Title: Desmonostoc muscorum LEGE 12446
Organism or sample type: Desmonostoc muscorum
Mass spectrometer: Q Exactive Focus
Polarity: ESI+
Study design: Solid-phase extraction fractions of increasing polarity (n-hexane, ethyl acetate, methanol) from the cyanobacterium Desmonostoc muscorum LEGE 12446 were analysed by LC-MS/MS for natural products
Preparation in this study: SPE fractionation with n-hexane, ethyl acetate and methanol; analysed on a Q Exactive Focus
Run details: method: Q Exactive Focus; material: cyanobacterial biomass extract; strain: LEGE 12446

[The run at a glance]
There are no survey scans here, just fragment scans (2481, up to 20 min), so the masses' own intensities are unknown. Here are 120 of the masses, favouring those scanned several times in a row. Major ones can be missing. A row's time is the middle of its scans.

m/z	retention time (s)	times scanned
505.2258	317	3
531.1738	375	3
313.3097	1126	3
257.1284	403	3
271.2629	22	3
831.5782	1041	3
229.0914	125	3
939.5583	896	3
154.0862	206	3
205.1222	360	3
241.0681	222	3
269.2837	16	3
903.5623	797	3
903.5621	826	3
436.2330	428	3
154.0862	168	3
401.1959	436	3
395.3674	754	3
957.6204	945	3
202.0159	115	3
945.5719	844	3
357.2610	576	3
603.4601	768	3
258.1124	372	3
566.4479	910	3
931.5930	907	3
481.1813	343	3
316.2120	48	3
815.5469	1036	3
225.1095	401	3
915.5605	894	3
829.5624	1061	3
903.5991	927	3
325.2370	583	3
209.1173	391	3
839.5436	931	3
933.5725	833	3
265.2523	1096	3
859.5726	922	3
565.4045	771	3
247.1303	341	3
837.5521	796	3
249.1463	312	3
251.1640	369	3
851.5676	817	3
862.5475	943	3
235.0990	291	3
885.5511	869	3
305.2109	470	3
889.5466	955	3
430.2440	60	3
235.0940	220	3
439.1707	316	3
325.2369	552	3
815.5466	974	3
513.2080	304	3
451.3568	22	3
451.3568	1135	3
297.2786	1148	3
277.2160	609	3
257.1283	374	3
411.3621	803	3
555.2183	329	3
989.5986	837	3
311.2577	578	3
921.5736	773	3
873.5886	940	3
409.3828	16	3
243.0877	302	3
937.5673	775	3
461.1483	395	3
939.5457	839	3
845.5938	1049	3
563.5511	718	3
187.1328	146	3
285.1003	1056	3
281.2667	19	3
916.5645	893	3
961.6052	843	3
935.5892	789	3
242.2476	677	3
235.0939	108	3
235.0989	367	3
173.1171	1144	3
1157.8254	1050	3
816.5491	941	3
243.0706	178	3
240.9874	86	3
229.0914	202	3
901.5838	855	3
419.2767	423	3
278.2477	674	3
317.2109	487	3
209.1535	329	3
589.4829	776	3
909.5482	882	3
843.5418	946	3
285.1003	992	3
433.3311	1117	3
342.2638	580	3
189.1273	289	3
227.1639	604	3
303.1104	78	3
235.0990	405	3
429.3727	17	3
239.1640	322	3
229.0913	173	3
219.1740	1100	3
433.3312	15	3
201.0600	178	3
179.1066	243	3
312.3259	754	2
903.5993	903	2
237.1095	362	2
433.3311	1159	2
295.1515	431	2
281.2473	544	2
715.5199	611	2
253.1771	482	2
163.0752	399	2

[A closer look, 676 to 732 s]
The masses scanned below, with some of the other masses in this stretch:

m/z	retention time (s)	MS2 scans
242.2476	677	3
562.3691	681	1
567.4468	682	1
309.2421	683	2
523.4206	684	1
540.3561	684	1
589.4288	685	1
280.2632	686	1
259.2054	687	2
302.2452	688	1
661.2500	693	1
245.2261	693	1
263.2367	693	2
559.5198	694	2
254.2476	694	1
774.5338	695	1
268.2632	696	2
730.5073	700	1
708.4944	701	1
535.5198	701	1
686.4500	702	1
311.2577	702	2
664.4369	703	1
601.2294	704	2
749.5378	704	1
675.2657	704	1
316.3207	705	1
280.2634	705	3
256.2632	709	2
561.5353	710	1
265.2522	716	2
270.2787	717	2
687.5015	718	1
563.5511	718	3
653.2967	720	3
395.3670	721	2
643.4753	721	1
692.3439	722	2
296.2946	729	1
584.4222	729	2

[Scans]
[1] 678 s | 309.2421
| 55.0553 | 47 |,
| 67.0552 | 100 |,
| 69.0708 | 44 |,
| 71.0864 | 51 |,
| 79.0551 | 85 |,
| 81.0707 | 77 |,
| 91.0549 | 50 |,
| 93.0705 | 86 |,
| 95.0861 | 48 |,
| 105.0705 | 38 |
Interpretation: Tentatively the lipid MG 16:2 (C19H34O4, [M+H-H2O]+). Confidence 0.56.
Peak assignments:
- 55.0553 = C4H7+
- 67.0552 = C5H7+
- 69.0708 = C5H9+
- 71.0864 = C5H11+
- 79.0551 = C6H7+
- 81.0707 = C6H9+
- 91.0549 = C7H7+
- 93.0705 = C7H9+
- 95.0861 = C7H11+
- 105.0705 = C8H9+

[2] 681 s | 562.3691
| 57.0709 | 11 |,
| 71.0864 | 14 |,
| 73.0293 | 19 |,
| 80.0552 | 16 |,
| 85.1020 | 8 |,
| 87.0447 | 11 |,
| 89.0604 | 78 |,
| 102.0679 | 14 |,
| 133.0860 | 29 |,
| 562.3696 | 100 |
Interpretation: Small ions: 89.0604 C4H9O2+, 87.0447 C4H7O2+, 85.1020 C6H13+, 73.0293 C3H5O2+, 71.0864 C5H11+. Commonly read as 89.0604 (polyethylene glycol unit), though other structures fit. No confident formula. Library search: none.

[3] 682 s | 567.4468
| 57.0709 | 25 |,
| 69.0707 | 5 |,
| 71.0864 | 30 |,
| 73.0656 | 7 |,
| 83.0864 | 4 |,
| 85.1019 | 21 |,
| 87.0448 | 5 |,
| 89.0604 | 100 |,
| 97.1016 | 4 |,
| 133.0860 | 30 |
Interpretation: [M+H]+ of C30H62O9; a weak lead is CCCCCCCCCCCCCCOCCOCCOCCOCCOCCOCCOCCOCCO or something close to it. Confidence 0.52.
Peak assignments:
- 57.0709 = C4H9+
- 69.0707 = C5H9+
- 71.0864 = C5H11+
- 73.0656 = C4H9O+
- 83.0864 = C6H11+
- 85.1019 = C6H13+
- 87.0448 = C4H7O2+
- 89.0604 = C4H9O2+
- 97.1016 = C7H13+
- 133.0860 = C6H13O3+

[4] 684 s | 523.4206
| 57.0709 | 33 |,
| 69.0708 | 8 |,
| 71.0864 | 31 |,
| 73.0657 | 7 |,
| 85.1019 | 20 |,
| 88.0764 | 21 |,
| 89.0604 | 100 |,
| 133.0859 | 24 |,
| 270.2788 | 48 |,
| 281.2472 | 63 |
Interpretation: Likely formula C28H58O8 ([M+H]+, ion C28H59O8+). Confidence 0.93. Class: Organooxygen compounds.
Candidates for C28H58O8 [M+H]+, with the chance of each:
- 0.48 CCCCCCCCCCCCCCOCCOCCOCCOCCOCCOCCOCCO
- 0.03 CCCCCCCCCCCC(C)COCCOCCOCCOCCOCCOCCOCCO (in silico)
- 0.49 something else
Peak assignments:
- 57.0709 = C4H9+
- 69.0708 = C5H9+
- 71.0864 = C5H11+
- 73.0657 = C4H9O+
- 85.1019 = C6H13+

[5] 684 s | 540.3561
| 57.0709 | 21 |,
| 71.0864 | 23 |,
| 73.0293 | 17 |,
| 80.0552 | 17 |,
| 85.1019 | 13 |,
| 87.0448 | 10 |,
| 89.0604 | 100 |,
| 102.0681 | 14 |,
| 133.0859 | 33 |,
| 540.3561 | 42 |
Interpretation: Tentative composition C26H54NO8S+. Confidence 0.65.
Candidates for C26H50O8S [M+NH4]+, with the chance of each:
- 0.43 CCCCCCCCC=CCCCCCCCCOCCOCCOCCOC(=O)CS(=O)(=O)O
- 0.57 something else
Peak assignments:
- 57.0709 = C4H9+
- 71.0864 = C5H11+
- 73.0293 = C3H5O2+
- 85.1019 = C6H13+
- 87.0448 = C4H7O2+
- 89.0604 = C4H9O2+
- 133.0859 = C6H13O3+
- 540.3561 = C26H54NO8S+ (precursor)

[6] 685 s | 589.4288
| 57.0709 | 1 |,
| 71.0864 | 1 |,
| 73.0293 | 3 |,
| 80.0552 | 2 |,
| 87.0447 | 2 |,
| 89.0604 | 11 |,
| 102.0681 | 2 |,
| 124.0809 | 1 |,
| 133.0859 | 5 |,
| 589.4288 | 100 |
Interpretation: Appears at about the same time as scan 3, and together they fit one molecule, C30H62O9, as [M+H]+ there and [M+Na]+ here. So this ion is probably C30H62NaO9+.
Peak assignments:
- 57.0709 = C4H9+
- 71.0864 = C5H11+
- 73.0293 = C3H5O2+
- 87.0447 = C4H7O2+
- 89.0604 = C4H9O2+
- 133.0859 = C6H13O3+
- 589.4288 = C30H62NaO9+ (precursor)

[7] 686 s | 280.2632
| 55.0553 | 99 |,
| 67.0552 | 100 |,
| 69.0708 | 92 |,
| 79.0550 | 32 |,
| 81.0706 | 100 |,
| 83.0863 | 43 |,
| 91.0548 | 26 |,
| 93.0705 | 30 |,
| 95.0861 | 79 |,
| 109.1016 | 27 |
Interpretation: The ion is C18H34NO+. Confidence 1.00. Class: Fatty Acyls.
Peak assignments:
- 55.0553 = C4H7+
- 67.0552 = C5H7+
- 69.0708 = C5H9+
- 79.0550 = C6H7+
- 81.0706 = C6H9+ (loss of C12H25NO)
- 83.0863 = C6H11+ (loss of C12H23NO)
- 91.0548 = C7H7+
- 93.0705 = C7H9+ (loss of C11H25NO)
- 95.0861 = C7H11+ (loss of C11H23NO)
- 109.1016 = C8H13+ (loss of C10H21NO)

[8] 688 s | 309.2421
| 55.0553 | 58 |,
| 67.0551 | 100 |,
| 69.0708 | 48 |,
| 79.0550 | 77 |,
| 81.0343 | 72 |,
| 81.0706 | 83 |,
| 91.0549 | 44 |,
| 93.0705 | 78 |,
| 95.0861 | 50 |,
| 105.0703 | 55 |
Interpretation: Tentatively the lipid FA 18:3;O methyl ester (C19H32O3, [M+H]+). Confidence 0.62.
Peak assignments:
- 55.0553 = C4H7+
- 67.0551 = C5H7+
- 69.0708 = C5H9+
- 79.0550 = C6H7+
- 81.0343 = C5H5O+
- 81.0706 = C6H9+
- 91.0549 = C7H7+
- 93.0705 = C7H9+
- 95.0861 = C7H11+
- 105.0703 = C8H9+

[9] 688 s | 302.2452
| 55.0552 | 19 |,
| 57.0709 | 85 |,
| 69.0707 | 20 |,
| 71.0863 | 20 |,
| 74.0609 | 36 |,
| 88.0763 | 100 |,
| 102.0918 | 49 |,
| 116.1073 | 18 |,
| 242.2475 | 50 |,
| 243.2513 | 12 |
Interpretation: Tentatively the lipid FA 18:2 amide (C18H33NO, [M+Na]+). Another ion of the same compound would help confirm this. Confidence 0.61.
Peak assignments:
- 55.0552 = C4H7+
- 57.0709 = C4H9+
- 69.0707 = C5H9+
- 71.0863 = C5H11+
- 74.0609 = C3H8NO+
- 88.0763 = C4H10NO+
- 102.0918 = C5H12NO+
- 116.1073 = C6H14NO+ (loss of C12H19Na)

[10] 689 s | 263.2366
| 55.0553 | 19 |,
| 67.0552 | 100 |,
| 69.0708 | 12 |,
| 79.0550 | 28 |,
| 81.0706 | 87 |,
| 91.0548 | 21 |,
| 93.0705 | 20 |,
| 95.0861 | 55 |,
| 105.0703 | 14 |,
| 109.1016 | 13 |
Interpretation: The ion is C18H31O+. Confidence 1.00.
Peak assignments:
- 55.0553 = C4H7+
- 67.0552 = C5H7+ (loss of C13H24O)
- 69.0708 = C5H9+ (loss of C13H22O)
- 79.0550 = C6H7+ (loss of C12H24O)
- 81.0706 = C6H9+ (loss of C12H22O)
- 91.0548 = C7H7+ (loss of C11H24O)
- 93.0705 = C7H9+ (loss of C11H22O)
- 95.0861 = C7H11+ (loss of C11H20O)
- 105.0703 = C8H9+ (loss of C10H22O)
- 109.1016 = C8H13+ (loss of C10H18O)

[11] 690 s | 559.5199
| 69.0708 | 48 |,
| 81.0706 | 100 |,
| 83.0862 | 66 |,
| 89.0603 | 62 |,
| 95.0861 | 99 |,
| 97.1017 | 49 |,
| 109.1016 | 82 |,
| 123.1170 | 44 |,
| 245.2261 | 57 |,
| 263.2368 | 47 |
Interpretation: The ion is C36H67N2O2+. Confidence 0.95.
Peak assignments:
- 69.0708 = C5H9+
- 81.0706 = C6H9+
- 83.0862 = C6H11+
- 95.0861 = C7H11+
- 97.1017 = C7H13+
- 109.1016 = C8H13+
- 123.1170 = C9H15+

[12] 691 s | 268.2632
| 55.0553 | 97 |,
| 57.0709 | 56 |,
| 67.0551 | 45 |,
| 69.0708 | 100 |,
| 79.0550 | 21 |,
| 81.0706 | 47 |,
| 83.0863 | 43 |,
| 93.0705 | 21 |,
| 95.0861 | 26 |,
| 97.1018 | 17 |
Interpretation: Tentative composition C17H34NO+. The call may need more than this one scan. Confidence 0.71.
Peak assignments:
- 55.0553 = C4H7+
- 57.0709 = C4H9+
- 67.0551 = C5H7+
- 69.0708 = C5H9+ (loss of C12H25NO)
- 79.0550 = C6H7+
- 81.0706 = C6H9+ (loss of C11H25NO)
- 83.0863 = C6H11+ (loss of C11H23NO)
- 93.0705 = C7H9+
- 95.0861 = C7H11+ (loss of C10H23NO)
- 97.1018 = C7H13+ (loss of C10H21NO)

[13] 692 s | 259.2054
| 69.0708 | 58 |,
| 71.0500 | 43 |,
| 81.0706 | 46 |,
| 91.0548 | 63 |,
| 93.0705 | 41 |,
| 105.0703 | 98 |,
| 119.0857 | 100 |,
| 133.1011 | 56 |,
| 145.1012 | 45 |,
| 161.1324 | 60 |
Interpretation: The ion is C18H27O+. A better scan would help confirm this. Confidence 0.93.
Peak assignments:
- 69.0708 = C5H9+ (loss of C13H18O)
- 71.0500 = C4H7O+ (loss of C14H20)
- 81.0706 = C6H9+ (loss of C12H18O)
- 91.0548 = C7H7+ (loss of C11H20O)
- 93.0705 = C7H9+ (loss of C11H18O)
- 105.0703 = C8H9+ (loss of C10H18O)
- 119.0857 = C9H11+ (loss of C9H16O)
- 133.1011 = C10H13+ (loss of C8H14O)
- 145.1012 = C11H13+ (loss of C7H14O)

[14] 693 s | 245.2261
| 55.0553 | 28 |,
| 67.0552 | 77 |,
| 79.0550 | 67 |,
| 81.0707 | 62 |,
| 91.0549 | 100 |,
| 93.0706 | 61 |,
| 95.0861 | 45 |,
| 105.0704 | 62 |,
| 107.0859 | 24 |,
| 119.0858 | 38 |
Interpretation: The ion is C18H29+. Confidence 1.00.
Peak assignments:
- 55.0553 = C4H7+ (loss of C14H22)
- 67.0552 = C5H7+ (loss of C13H22)
- 79.0550 = C6H7+ (loss of C12H22)
- 81.0707 = C6H9+ (loss of C12H20)
- 91.0549 = C7H7+ (loss of C11H22)
- 93.0706 = C7H9+ (loss of C11H20)
- 95.0861 = C7H11+ (loss of C11H18)
- 105.0704 = C8H9+ (loss of C10H20)
- 107.0859 = C8H11+ (loss of C10H18)
- 119.0858 = C9H11+ (loss of C9H18)

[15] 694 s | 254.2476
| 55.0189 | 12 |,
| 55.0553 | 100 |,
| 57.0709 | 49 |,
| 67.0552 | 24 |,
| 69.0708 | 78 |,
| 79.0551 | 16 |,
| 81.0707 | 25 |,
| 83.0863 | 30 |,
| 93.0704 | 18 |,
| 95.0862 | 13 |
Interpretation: Tentatively the lipid FA 16:1 amide (C16H31NO, [M+H]+). Confidence 0.68.
Peak assignments:
- 55.0189 = C3H3O+ (loss of C13H29N)
- 55.0553 = C4H7+ (loss of C12H25NO)
- 57.0709 = C4H9+ (loss of C12H23NO)
- 67.0552 = C5H7+ (loss of C11H25NO)
- 69.0708 = C5H9+ (loss of C11H23NO)
- 79.0551 = C6H7+
- 81.0707 = C6H9+ (loss of C10H23NO)
- 83.0863 = C6H11+ (loss of C10H21NO)
- 93.0704 = C7H9+
- 95.0862 = C7H11+ (loss of C9H21NO)

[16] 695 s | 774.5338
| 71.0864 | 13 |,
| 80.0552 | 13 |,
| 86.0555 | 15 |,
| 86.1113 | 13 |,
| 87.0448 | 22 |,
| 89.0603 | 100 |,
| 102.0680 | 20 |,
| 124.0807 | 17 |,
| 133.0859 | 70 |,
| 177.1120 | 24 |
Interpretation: Small ions: 89.0603 C4H9O2+, 87.0448 C4H7O2+, 71.0864 C5H11+. Commonly read as 89.0603 (polyethylene glycol unit), though other structures fit. No confident formula. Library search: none.

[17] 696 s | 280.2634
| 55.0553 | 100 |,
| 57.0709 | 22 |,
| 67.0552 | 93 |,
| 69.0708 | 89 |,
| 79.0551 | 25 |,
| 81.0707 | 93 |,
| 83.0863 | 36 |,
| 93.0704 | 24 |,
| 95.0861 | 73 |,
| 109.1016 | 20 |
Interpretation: The ion is C18H34NO+. Confidence 1.00.
Peak assignments:
- 55.0553 = C4H7+
- 57.0709 = C4H9+
- 67.0552 = C5H7+
- 69.0708 = C5H9+
- 79.0551 = C6H7+
- 81.0707 = C6H9+ (loss of C12H25NO)
- 83.0863 = C6H11+ (loss of C12H23NO)
- 93.0704 = C7H9+ (loss of C11H25NO)
- 95.0861 = C7H11+ (loss of C11H23NO)
- 109.1016 = C8H13+ (loss of C10H21NO)

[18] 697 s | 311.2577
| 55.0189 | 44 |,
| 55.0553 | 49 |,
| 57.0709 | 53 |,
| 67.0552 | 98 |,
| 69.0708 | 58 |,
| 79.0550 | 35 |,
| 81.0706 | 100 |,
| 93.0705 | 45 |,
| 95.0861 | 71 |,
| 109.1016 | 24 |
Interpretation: The ion is C19H35O3+. Confidence 1.00.
Peak assignments:
- 55.0189 = C3H3O+
- 55.0553 = C4H7+
- 57.0709 = C4H9+
- 67.0552 = C5H7+
- 69.0708 = C5H9+
- 79.0550 = C6H7+
- 81.0706 = C6H9+
- 93.0705 = C7H9+
- 95.0861 = C7H11+
- 109.1016 = C8H13+

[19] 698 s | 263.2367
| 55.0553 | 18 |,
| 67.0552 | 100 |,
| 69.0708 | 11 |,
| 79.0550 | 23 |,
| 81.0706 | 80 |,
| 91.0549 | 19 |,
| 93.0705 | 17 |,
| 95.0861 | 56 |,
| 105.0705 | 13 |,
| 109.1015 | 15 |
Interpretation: Likely formula C18H30O ([M+H]+, ion C18H31O+). Confidence 0.83.
Peak assignments:
- 55.0553 = C4H7+
- 67.0552 = C5H7+ (loss of C13H24O)
- 69.0708 = C5H9+ (loss of C13H22O)
- 79.0550 = C6H7+ (loss of C12H24O)
- 81.0706 = C6H9+ (loss of C12H22O)
- 91.0549 = C7H7+ (loss of C11H24O)
- 93.0705 = C7H9+ (loss of C11H22O)
- 95.0861 = C7H11+ (loss of C11H20O)
- 105.0705 = C8H9+ (loss of C10H22O)
- 109.1015 = C8H13+ (loss of C10H18O)

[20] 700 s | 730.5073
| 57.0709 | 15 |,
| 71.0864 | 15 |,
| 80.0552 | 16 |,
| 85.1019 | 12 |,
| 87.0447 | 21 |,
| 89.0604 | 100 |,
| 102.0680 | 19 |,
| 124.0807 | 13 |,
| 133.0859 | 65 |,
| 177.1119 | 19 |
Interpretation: Small ions: 89.0604 C4H9O2+, 87.0447 C4H7O2+, 85.1019 C6H13+, 71.0864 C5H11+. Commonly read as 89.0604 (polyethylene glycol unit), though other structures fit. No confident formula. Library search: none.

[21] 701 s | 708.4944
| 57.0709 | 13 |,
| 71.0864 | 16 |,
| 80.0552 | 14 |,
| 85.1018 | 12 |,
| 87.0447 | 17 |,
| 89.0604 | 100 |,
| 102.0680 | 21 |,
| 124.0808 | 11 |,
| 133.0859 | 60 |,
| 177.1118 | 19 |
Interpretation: Small ions: 89.0604 C4H9O2+, 87.0447 C4H7O2+, 85.1018 C6H13+, 71.0864 C5H11+. Commonly read as 89.0604 (polyethylene glycol unit), though other structures fit. No confident formula. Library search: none.

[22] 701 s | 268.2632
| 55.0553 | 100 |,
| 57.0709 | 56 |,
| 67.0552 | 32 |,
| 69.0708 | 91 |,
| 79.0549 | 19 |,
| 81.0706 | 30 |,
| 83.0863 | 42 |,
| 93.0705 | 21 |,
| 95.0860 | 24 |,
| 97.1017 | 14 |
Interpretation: Tentative composition C17H34NO+. The call may need more than this one scan. Confidence 0.81.
Peak assignments:
- 55.0553 = C4H7+
- 57.0709 = C4H9+
- 67.0552 = C5H7+
- 69.0708 = C5H9+ (loss of C12H25NO)
- 79.0549 = C6H7+
- 81.0706 = C6H9+ (loss of C11H25NO)
- 83.0863 = C6H11+ (loss of C11H23NO)
- 93.0705 = C7H9+
- 95.0860 = C7H11+ (loss of C10H23NO)
- 97.1017 = C7H13+ (loss of C10H21NO)

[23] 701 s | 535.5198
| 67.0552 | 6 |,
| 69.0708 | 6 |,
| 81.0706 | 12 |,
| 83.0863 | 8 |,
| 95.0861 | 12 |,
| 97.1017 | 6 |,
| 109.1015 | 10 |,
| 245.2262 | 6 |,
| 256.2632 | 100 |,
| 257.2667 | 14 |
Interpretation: Small ions: 109.1015 C8H13+, 97.1017 C7H13+, 95.0861 C7H11+, 83.0863 C6H11+, 81.0706 C6H9+, 69.0708 C5H9+. No confident formula. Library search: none.

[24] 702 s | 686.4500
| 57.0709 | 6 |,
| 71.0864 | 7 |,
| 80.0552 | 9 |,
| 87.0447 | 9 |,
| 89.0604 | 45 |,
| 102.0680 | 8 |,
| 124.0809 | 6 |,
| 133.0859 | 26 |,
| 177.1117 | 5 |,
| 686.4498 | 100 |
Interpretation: Small ions: 89.0604 C4H9O2+, 87.0447 C4H7O2+, 71.0864 C5H11+. Commonly read as 89.0604 (polyethylene glycol unit), though other structures fit. No confident formula. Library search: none.

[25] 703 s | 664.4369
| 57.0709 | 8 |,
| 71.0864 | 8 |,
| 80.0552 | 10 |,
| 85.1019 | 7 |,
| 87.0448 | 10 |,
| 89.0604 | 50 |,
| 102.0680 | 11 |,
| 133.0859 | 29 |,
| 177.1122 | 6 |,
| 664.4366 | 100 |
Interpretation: Small ions: 89.0604 C4H9O2+, 87.0448 C4H7O2+, 85.1019 C6H13+, 71.0864 C5H11+. Commonly read as 89.0604 (polyethylene glycol unit), though other structures fit. No confident formula. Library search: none.

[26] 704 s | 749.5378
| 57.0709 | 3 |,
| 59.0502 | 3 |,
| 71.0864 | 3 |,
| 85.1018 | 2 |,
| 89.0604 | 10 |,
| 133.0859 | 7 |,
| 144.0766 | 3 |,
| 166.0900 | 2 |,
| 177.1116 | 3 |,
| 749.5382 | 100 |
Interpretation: Small ions: 89.0604 C4H9O2+, 85.1018 C6H13+, 71.0864 C5H11+. Commonly read as 89.0604 (polyethylene glycol unit), though other structures fit. No confident formula. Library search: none.

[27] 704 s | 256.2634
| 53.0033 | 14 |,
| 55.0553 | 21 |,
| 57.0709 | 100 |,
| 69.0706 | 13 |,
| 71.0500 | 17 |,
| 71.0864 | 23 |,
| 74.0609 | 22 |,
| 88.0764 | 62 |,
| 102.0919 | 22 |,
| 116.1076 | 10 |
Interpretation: Likely Palmitamide, CCCCCCCCCCCCCCCC(N)=O or a close isomer (C16H33NO, [M+H]+). Confidence 0.85.
Peak assignments:
- 55.0553 = C4H7+
- 57.0709 = C4H9+ (loss of C12H25NO)
- 69.0706 = C5H9+ (loss of C11H25NO)
- 71.0500 = C4H7O+ (loss of C12H27N)
- 71.0864 = C5H11+ (loss of C11H23NO)
- 74.0609 = C3H8NO+ (loss of C13H26)
- 88.0764 = C4H10NO+ (loss of C12H24)
- 102.0919 = C5H12NO+ (loss of C11H22)
- 116.1076 = C6H14NO+ (loss of C10H20)

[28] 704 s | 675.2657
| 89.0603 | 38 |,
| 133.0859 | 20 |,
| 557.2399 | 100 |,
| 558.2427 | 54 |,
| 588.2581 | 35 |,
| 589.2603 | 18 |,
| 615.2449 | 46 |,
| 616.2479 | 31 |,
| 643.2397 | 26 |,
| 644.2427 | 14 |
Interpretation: Small ions: 89.0603 C4H9O2+. Commonly read as 89.0603 (polyethylene glycol unit), though other structures fit. No confident formula. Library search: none.

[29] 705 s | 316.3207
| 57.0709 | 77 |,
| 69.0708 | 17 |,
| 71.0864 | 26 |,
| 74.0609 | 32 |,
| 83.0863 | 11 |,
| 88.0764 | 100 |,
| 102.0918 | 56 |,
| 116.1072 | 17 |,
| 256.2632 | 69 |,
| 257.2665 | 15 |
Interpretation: Tentative composition C19H42NO2+. Confidence 0.89.
Peak assignments:
- 57.0709 = C4H9+
- 69.0708 = C5H9+
- 71.0864 = C5H11+
- 83.0863 = C6H11+

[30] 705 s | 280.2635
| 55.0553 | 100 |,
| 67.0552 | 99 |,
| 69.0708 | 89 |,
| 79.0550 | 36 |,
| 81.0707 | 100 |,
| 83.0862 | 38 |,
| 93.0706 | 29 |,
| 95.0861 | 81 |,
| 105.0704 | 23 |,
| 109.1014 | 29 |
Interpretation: The ion is C18H34NO+. Possibly formed in the source. Confidence 1.00.
Peak assignments:
- 55.0553 = C4H7+
- 67.0552 = C5H7+
- 69.0708 = C5H9+
- 79.0550 = C6H7+
- 81.0707 = C6H9+ (loss of C12H25NO)
- 83.0862 = C6H11+ (loss of C12H23NO)
- 93.0706 = C7H9+ (loss of C11H25NO)
- 95.0861 = C7H11+ (loss of C11H23NO)
- 105.0704 = C8H9+
- 109.1014 = C8H13+ (loss of C10H21NO)

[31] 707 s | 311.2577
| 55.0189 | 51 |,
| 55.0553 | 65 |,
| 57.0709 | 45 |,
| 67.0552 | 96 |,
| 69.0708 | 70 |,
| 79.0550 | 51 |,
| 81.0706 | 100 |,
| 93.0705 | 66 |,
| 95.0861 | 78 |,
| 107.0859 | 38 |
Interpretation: Tentatively the lipid FA 18:2;O methyl ester (C19H34O3, [M+H]+). Confidence 0.52.
Peak assignments:
- 55.0189 = C3H3O+
- 55.0553 = C4H7+
- 57.0709 = C4H9+
- 67.0552 = C5H7+
- 69.0708 = C5H9+
- 79.0550 = C6H7+
- 81.0706 = C6H9+
- 93.0705 = C7H9+
- 95.0861 = C7H11+
- 107.0859 = C8H11+

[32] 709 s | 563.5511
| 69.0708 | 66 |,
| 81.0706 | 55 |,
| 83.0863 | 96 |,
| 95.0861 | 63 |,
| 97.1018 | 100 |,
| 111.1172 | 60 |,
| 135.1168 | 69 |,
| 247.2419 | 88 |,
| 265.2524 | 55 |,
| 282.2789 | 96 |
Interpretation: The ion is C36H71N2O2+. Confidence 1.00.
Peak assignments:
- 69.0708 = C5H9+
- 81.0706 = C6H9+
- 83.0863 = C6H11+
- 95.0861 = C7H11+
- 97.1018 = C7H13+
- 111.1172 = C8H15+
- 135.1168 = C10H15+

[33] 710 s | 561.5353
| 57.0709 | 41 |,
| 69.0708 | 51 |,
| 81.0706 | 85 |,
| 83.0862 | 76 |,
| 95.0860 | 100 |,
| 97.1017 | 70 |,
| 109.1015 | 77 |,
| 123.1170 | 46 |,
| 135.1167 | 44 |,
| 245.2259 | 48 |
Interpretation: Candidate ion formulas, none certain: C36H69N2O2+ 0.55. If C36H69N2O2+: assigned product ions: 135.1167 C10H15+, 123.1170 C9H15+, 109.1015 C8H13+, 97.1017 C7H13+, 95.0860 C7H11+, 83.0862 C6H11+, 81.0706 C6H9+, 69.0708 C5H9+, 57.0709 C4H9+. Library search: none.

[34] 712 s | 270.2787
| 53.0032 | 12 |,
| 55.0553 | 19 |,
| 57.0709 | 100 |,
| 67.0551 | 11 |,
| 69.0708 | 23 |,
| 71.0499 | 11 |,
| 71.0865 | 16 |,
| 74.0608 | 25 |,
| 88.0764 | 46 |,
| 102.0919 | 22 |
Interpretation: [M+H]+ of C17H35NO; a weak lead is Heptadecanamide, CCCCCCCCCCCCCCCCC(N)=O or something close to it. Confidence 0.55.
Peak assignments:
- 55.0553 = C4H7+
- 57.0709 = C4H9+
- 67.0551 = C5H7+
- 69.0708 = C5H9+
- 71.0499 = C4H7O+ (loss of C13H29N)
- 71.0865 = C5H11+ (loss of C12H25NO)
- 74.0608 = C3H8NO+ (loss of C14H28)
- 88.0764 = C4H10NO+ (loss of C13H26)
- 102.0919 = C5H12NO+ (loss of C12H24)

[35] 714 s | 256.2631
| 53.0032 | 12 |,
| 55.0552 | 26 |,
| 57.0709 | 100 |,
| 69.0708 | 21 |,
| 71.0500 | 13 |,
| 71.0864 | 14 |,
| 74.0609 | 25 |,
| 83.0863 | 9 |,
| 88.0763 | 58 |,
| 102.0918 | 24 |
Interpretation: Likely Palmitamide, CCCCCCCCCCCCCCCC(N)=O or a close isomer (C16H33NO, [M+H]+). Confidence 0.84.
Peak assignments:
- 55.0552 = C4H7+
- 57.0709 = C4H9+ (loss of C12H25NO)
- 69.0708 = C5H9+ (loss of C11H25NO)
- 71.0500 = C4H7O+ (loss of C12H27N)
- 71.0864 = C5H11+ (loss of C11H23NO)
- 74.0609 = C3H8NO+ (loss of C13H26)
- 83.0863 = C6H11+ (loss of C10H23NO)
- 88.0763 = C4H10NO+ (loss of C12H24)
- 102.0918 = C5H12NO+ (loss of C11H22)

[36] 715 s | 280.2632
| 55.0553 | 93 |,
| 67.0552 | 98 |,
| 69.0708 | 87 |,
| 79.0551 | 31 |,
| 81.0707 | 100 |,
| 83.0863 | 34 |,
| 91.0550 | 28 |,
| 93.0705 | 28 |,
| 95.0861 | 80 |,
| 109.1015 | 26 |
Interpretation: The ion is C18H34NO+. Confidence 1.00. Class: Fatty Acyls. Possibly formed in the source.
Peak assignments:
- 55.0553 = C4H7+
- 67.0552 = C5H7+
- 69.0708 = C5H9+
- 79.0551 = C6H7+
- 81.0707 = C6H9+ (loss of C12H25NO)
- 83.0863 = C6H11+ (loss of C12H23NO)
- 91.0550 = C7H7+
- 93.0705 = C7H9+ (loss of C11H25NO)
- 95.0861 = C7H11+ (loss of C11H23NO)
- 109.1015 = C8H13+ (loss of C10H21NO)

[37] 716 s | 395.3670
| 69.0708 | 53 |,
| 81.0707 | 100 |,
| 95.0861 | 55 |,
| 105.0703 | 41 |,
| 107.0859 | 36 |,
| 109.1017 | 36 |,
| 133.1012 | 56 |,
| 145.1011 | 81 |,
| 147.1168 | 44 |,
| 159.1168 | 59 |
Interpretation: Likely formula C29H50O2 ([M+H-2H2O]+, ion C29H47+). Confidence 0.86.
Peak assignments:
- 69.0708 = C5H9+
- 81.0707 = C6H9+
- 95.0861 = C7H11+
- 105.0703 = C8H9+
- 107.0859 = C8H11+
- 109.1017 = C8H13+
- 133.1012 = C10H13+
- 147.1168 = C11H15+

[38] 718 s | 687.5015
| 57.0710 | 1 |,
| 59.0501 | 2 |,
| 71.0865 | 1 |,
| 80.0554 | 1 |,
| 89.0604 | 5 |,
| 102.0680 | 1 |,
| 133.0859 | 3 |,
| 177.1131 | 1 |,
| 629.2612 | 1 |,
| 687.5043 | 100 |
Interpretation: Small ions: 89.0604 C4H9O2+, 71.0865 C5H11+. Commonly read as 89.0604 (polyethylene glycol unit), though other structures fit. No confident formula. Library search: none.

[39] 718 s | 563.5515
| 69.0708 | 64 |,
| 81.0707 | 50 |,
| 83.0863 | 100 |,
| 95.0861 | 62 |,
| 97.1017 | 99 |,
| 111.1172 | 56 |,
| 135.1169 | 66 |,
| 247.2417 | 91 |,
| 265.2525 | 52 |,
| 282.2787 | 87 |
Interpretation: The ion is C36H71N2O2+. Confidence 1.00.
Peak assignments:
- 69.0708 = C5H9+
- 81.0707 = C6H9+
- 83.0863 = C6H11+
- 95.0861 = C7H11+
- 97.1017 = C7H13+
- 111.1172 = C8H15+
- 135.1169 = C10H15+

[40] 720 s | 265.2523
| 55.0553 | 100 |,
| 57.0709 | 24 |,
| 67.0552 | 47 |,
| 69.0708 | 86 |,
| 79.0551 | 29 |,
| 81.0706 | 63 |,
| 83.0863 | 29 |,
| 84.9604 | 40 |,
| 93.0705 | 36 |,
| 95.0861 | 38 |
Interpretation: The ion is C18H33O+. Confidence 1.00.
Peak assignments:
- 55.0553 = C4H7+
- 57.0709 = C4H9+
- 67.0552 = C5H7+ (loss of C13H26O)
- 69.0708 = C5H9+ (loss of C13H24O)
- 79.0551 = C6H7+ (loss of C12H26O)
- 81.0706 = C6H9+ (loss of C12H24O)
- 83.0863 = C6H11+ (loss of C12H22O)
- 93.0705 = C7H9+ (loss of C11H24O)
- 95.0861 = C7H11+ (loss of C11H22O)

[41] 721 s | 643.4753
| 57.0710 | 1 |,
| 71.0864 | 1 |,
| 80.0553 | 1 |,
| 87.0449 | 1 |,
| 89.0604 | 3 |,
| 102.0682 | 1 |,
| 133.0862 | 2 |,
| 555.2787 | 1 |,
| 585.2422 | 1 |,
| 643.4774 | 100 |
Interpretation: Small ions: 89.0604 C4H9O2+, 87.0449 C4H7O2+, 71.0864 C5H11+. Commonly read as 89.0604 (polyethylene glycol unit), though other structures fit. No confident formula. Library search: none.

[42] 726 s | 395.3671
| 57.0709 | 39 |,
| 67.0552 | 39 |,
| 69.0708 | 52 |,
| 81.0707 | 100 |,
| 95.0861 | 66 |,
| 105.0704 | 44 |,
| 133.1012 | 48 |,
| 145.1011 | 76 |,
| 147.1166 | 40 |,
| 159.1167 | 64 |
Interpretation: Likely formula C29H50O2 ([M+H-2H2O]+, ion C29H47+). Confidence 0.86. Class: Steroids and steroid derivatives.
Peak assignments:
- 57.0709 = C4H9+
- 67.0552 = C5H7+
- 69.0708 = C5H9+
- 81.0707 = C6H9+
- 95.0861 = C7H11+
- 105.0704 = C8H9+
- 133.1012 = C10H13+
- 145.1011 = C11H13+

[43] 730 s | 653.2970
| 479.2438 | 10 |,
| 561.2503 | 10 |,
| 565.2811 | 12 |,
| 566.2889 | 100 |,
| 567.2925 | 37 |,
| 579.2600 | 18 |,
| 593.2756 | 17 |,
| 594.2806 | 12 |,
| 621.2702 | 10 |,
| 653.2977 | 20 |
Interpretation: Likely formula C37H40N4O7 ([M+H]+, ion C37H41N4O7+).

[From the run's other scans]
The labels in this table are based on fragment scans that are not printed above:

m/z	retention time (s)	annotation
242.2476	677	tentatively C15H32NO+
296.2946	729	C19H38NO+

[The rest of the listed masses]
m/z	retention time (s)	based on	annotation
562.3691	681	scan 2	unknown
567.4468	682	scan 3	tentatively CCCCCCCCCCCCCCOCCOCCOCCOCCOCCOCCOCCOCCO or an isomer, C30H62O9 [M+H]+, usually a lab contaminant
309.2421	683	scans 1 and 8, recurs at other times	tentatively MG 16:2, C19H34O4 [M+H-H2O]+ (perhaps background, or a peak's tail)
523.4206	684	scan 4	probably C28H58O8 [M+H]+
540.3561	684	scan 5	tentatively C26H54NO8S+
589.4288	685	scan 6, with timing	probably [M+Na]+ of the molecule that gives 567.4468 (tentatively CCCCCCCCCCCCCCOCCOCCOCCOCCOCCOCCOCCOCCO or an isomer), usually a lab contaminant
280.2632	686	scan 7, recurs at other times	C18H34NO+ (perhaps background, or a peak's tail)
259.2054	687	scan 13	probably C18H27O+
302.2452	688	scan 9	tentatively FA 18:2 amide, C18H33NO [M+Na]+
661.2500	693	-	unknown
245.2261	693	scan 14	C18H29+
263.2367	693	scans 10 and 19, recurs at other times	probably C18H30O [M+H]+ (perhaps background, or a peak's tail)
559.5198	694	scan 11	C36H67N2O2+
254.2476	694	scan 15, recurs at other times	tentatively FA 16:1 amide, C16H31NO [M+H]+, usually a lab contaminant (perhaps background, or a peak's tail)
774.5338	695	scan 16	unknown
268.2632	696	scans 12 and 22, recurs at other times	tentatively C17H34NO+ (perhaps background, or a peak's tail)
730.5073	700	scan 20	unknown
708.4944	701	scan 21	unknown
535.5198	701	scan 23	unknown
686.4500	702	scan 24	unknown
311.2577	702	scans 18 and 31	tentatively FA 18:2;O methyl ester, C19H34O3 [M+H]+
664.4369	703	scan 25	unknown
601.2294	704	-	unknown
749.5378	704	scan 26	unknown
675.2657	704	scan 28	unknown
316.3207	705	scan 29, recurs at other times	tentatively C19H42NO2+ (perhaps background, or a peak's tail)
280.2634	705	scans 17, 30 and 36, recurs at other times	C18H34NO+ (perhaps background, or a peak's tail)
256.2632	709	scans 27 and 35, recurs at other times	likely Palmitamide or an isomer, C16H33NO [M+H]+, usually a lab contaminant (perhaps background, or a peak's tail)
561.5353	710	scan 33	unknown
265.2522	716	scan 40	C18H33O+
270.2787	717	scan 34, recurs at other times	tentatively Heptadecanamide or an isomer, C17H35NO [M+H]+, usually a lab contaminant (perhaps background, or a peak's tail)
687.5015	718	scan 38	unknown
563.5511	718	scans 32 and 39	C36H71N2O2+
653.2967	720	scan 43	probably C37H40N4O7 [M+H]+
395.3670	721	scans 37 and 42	probably C29H50O2 [M+H-2H2O]+
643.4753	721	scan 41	unknown
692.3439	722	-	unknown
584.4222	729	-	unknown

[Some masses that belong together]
- At 682 s, 2 masses probably come from one molecule, tentatively CCCCCCCCCCCCCCOCCOCCOCCOCCOCCOCCOCCOCCO or an isomer (C30H62O9), usually a lab contaminant: 567.4468 [M+H]+ and 589.4288 [M+Na]+.